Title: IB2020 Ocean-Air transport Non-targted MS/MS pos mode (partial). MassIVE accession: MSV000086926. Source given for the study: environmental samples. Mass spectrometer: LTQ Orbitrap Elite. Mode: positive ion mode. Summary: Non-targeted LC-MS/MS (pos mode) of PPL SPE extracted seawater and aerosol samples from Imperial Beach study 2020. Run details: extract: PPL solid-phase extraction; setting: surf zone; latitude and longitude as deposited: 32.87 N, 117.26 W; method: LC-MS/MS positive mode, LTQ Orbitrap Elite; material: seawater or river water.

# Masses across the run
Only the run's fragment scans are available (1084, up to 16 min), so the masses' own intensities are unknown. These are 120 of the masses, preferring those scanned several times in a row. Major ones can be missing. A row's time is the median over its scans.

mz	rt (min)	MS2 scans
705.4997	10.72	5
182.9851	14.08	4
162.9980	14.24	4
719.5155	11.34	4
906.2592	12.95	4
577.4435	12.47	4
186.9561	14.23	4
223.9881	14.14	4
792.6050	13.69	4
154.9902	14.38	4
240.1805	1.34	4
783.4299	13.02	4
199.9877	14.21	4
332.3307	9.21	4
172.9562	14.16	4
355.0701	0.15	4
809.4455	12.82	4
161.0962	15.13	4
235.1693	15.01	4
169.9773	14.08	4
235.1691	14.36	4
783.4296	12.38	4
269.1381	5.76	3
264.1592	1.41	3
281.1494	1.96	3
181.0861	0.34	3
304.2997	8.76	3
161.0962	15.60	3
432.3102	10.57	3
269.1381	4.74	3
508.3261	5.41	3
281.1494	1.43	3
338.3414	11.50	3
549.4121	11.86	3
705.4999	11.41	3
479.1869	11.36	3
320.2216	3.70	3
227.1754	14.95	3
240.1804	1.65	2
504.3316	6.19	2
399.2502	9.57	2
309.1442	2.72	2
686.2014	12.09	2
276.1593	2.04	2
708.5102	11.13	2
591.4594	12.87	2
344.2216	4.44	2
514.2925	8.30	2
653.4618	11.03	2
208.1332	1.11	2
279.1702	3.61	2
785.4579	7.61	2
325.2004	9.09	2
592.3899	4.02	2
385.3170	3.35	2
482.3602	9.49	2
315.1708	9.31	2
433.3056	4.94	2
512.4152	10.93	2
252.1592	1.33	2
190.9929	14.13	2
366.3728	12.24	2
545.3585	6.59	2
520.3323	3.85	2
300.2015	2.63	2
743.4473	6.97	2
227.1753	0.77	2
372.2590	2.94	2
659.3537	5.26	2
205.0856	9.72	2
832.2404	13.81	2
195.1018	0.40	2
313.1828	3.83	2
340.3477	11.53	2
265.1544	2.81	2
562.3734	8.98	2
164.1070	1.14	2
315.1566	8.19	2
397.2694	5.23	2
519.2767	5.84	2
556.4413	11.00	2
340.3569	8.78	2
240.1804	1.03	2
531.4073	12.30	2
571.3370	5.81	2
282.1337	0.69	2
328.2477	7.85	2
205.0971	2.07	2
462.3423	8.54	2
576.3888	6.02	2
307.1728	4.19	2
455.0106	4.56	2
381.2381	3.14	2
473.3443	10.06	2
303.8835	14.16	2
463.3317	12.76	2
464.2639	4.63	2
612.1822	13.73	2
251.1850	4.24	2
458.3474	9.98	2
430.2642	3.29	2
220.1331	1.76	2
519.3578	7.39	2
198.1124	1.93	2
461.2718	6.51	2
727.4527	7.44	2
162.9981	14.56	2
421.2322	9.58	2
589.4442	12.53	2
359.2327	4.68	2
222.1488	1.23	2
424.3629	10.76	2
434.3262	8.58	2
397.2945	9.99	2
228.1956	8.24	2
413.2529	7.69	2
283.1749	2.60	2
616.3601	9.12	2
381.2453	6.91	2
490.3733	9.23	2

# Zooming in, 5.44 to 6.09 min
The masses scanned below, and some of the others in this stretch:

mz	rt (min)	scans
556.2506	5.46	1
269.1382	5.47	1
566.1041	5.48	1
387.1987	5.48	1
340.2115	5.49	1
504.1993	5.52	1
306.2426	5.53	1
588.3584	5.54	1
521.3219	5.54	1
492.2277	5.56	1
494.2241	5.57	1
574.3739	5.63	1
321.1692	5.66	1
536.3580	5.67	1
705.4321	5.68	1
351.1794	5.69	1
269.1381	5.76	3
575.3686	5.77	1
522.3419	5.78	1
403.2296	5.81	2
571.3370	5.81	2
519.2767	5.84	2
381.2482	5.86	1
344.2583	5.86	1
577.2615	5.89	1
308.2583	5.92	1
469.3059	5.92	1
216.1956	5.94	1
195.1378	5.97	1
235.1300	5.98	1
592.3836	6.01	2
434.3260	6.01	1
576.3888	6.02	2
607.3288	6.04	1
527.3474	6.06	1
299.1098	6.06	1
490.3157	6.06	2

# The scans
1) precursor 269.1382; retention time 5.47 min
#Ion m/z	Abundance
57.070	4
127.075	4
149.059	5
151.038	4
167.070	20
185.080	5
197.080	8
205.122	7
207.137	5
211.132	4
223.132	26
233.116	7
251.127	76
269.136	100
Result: Likely formula C14H20O5 ([M+H]+, ion C14H21O5+).

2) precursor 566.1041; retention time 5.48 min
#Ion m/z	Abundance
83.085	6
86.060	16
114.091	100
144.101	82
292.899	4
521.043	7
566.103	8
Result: Small ions: 144.101 C7H14NO2+, 114.091 C6H12NO+, 86.060 C4H8NO+, 83.085 C6H11+.

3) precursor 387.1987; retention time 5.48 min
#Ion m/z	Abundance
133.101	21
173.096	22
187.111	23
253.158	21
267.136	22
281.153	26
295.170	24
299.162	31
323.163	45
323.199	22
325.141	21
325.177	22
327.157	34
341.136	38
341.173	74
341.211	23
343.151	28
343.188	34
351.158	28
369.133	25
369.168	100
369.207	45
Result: The ion is C17H32NaO8+. Another ion of the same compound would help confirm this.

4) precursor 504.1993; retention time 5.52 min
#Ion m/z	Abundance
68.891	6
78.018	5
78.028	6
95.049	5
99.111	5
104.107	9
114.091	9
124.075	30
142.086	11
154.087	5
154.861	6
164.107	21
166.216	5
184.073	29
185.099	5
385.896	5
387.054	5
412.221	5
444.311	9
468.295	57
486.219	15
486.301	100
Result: Small ions: 124.075 C7H10NO+, 104.107 C5H14NO+.

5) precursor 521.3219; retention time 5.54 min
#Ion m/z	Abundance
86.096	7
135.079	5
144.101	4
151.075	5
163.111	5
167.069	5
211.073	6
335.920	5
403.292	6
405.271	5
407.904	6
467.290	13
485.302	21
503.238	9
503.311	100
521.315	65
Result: Losses from the precursor: H2O to 503.311. Small ions: 151.075 C9H11O2+, 86.096 C5H12N+.

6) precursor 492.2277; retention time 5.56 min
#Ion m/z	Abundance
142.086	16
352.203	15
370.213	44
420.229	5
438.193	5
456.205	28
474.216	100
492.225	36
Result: Losses from the precursor: H2O to 474.216, 2 H2O to 456.205. Small ions: 142.086 C7H12NO2+.

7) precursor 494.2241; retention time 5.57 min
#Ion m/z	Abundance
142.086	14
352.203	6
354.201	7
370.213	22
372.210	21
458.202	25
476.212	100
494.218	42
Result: Losses from the precursor: H2O to 476.212, 2 H2O to 458.202. Small ions: 142.086 C7H12NO2+.

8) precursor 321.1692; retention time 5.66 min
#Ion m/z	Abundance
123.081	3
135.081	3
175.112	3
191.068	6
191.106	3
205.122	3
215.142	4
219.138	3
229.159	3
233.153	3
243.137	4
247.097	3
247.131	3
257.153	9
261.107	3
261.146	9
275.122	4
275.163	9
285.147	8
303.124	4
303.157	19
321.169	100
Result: Losses from the precursor: H2O to 303.157, 2 H2O to 285.147, CH2O2 to 275.163, CH2O2 + H2O to 257.153. The ion is C18H25O5+. A better scan would help confirm this.

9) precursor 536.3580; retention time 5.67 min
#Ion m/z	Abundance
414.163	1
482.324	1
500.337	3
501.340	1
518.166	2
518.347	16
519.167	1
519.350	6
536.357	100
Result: Losses from the precursor: H2O to 518.347. Tentative composition C30H50NO7+.

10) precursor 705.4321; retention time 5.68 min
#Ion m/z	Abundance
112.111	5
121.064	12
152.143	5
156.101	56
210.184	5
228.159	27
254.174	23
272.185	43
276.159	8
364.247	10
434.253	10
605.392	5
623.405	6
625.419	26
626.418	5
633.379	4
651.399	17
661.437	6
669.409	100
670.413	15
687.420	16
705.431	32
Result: Losses from the precursor: H2O to 687.420, 2 H2O to 669.409, 3 H2O to 651.399. Small ions: 156.101 C8H14NO2+, 152.143 C10H18N+, 121.064 C8H9O+. Candidate ion formulas, none certain: C38H61N2O10+, score 0.73. If right, neutral C38H60N2O10, [M+H]+.

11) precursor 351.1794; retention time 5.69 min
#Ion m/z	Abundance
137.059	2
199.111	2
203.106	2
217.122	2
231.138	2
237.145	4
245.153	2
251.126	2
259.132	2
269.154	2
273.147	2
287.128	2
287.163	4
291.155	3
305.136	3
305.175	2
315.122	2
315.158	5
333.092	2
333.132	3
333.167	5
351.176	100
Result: Losses from the precursor: H2O to 333.167, 2 H2O to 315.158, C2H6O to 305.136, CH2O2 + H2O to 287.163. Small ions: 137.059 C8H9O2+.

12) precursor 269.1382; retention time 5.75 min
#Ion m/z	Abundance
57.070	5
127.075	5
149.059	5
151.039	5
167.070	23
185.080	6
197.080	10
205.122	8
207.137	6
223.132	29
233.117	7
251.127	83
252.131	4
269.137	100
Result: The ion is C14H21O5+.

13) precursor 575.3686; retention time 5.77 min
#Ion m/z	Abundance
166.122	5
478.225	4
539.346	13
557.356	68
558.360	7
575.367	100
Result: Losses from the precursor: H2O to 557.356, 2 H2O to 539.346. Tentative composition C32H51N2O7+.

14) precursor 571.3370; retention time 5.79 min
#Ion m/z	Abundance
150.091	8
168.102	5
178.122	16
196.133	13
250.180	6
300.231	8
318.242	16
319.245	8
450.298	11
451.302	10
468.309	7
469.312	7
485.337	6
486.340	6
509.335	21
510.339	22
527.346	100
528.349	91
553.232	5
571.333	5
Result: Losses from the precursor: CO2 to 527.346. Small ions: 150.091 C9H12NO+.

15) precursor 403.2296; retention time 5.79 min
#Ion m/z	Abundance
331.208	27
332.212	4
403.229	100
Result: Likely formula C18H36O8 ([M+Na]+, ion C18H36NaO8+).

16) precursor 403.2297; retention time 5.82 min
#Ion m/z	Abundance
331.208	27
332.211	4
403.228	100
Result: Likely formula C18H36O8 ([M+Na]+, ion C18H36NaO8+).

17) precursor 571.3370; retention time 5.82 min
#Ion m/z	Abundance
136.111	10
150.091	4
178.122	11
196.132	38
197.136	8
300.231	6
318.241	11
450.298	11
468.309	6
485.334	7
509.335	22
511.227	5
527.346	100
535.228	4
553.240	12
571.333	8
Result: Losses from the precursor: CO2 to 527.346. Small ions: 136.111 C9H14N+. Candidate ion formulas, none certain: C32H47N2O7+, score 0.51.

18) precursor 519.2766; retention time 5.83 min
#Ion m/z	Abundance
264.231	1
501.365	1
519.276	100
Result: Tentative composition C23H44NaO11+. Another ion of the same compound would help confirm this.

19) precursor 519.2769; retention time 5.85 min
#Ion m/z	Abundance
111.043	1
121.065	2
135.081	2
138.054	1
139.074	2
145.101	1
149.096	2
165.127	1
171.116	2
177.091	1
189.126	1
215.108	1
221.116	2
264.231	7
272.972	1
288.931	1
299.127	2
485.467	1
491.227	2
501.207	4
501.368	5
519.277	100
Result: Tentative composition C23H44NaO11+. Another ion of the same compound would help confirm this.

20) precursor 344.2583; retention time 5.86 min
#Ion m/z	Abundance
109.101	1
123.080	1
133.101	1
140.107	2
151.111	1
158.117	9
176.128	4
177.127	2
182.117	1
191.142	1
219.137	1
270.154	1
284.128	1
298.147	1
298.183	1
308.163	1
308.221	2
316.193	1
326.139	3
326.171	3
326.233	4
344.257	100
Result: Tentative composition C22H34NO2+. Another ion of the same compound would help confirm this.

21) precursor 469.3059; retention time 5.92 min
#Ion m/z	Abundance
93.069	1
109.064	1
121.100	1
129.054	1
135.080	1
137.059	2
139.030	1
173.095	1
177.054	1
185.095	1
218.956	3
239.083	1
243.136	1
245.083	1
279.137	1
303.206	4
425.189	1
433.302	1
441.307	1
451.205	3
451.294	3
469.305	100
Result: Losses from the precursor: H2O to 451.294. Small ions: 173.095 C12H13O+, 135.080 C9H11O+, 129.054 C6H9O3+, 121.100 C9H13+, 93.069 C7H9+.

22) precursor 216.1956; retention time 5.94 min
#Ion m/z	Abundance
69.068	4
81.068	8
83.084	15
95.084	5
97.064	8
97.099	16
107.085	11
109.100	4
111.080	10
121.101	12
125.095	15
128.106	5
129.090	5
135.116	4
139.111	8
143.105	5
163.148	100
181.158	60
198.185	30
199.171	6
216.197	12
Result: Losses from the precursor: H2O to 198.185, H2O + NH3 to 181.158. Likely formula C12H25NO2 ([M+H]+, ion C12H26NO2+).
Candidates for C12H25NO2 [M+H]+, with the chance of each:
12-hydroxydodecanamide, NC(=O)CCCCCCCCCCCO 0.16
12-Aminododecanoic acid, NCCCCCCCCCCCC(=O)O 0.04
not listed 0.80

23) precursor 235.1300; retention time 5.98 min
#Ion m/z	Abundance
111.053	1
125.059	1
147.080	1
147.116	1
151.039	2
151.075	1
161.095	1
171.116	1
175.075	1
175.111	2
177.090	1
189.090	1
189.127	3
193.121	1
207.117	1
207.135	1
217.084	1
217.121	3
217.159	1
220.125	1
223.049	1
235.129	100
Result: Losses from the precursor: CO to 207.135. Tentative composition C12H20NaO3+.

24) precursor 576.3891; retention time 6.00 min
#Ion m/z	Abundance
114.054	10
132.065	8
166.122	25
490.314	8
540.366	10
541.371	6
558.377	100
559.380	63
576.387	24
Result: Losses from the precursor: H2O to 558.377, 2 H2O to 540.366. Tentative composition C33H54NO7+.

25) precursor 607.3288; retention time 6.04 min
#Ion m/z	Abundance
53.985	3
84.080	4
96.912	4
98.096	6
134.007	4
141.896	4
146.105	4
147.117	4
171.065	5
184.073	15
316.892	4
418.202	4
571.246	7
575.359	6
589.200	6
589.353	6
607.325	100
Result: Small ions: 171.065 C8H11O4+, 147.117 C11H15+, 98.096 C6H12N+, 84.080 C5H10N+. Possible markers: 84.080 (lysine or pipecolate immonium).

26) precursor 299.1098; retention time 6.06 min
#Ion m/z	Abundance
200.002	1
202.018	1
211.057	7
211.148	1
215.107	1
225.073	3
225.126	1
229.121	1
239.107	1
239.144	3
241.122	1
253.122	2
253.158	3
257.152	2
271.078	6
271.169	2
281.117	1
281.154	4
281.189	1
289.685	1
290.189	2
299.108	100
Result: Probably not a sample metabolite as such: calcium adduct ion, CaC12H23N2O2S+.

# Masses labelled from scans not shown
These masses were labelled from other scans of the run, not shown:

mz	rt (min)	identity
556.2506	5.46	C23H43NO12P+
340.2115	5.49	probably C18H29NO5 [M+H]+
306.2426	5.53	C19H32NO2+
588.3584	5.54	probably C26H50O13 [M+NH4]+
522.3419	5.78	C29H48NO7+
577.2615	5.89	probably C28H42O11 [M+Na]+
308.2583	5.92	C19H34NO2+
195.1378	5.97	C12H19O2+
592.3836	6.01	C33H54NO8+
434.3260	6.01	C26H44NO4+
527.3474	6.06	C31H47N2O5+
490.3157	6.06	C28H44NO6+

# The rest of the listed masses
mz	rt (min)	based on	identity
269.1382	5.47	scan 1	probably C14H20O5 [M+H]+
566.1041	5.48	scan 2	unknown
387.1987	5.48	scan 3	probably C17H32NaO8+
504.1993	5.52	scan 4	unknown
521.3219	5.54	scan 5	unknown
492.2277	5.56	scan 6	unknown
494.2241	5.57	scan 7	unknown
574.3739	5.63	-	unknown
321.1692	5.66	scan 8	probably C18H25O5+
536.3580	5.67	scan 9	tentatively C30H50NO7+
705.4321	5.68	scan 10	unknown
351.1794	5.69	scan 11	unknown
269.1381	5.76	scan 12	C14H21O5+
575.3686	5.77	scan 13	tentatively C32H51N2O7+
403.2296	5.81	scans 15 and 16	probably C18H36O8 [M+Na]+
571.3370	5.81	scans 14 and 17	unknown
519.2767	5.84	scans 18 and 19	tentatively C23H44NaO11+
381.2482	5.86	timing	probably [M+H]+ of the molecule that gives 403.2296 (C18H36O8)
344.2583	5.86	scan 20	tentatively C22H34NO2+
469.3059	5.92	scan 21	unknown
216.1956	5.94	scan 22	probably C12H25NO2 [M+H]+
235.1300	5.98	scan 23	tentatively C12H20NaO3+
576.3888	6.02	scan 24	tentatively C33H54NO7+
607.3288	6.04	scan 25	unknown
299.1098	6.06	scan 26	probably a calcium adduct ion

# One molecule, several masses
- At 5.81 min, 2 masses probably come from one molecule, C18H36O8: 403.2296 [M+Na]+ and 381.2482 [M+H]+.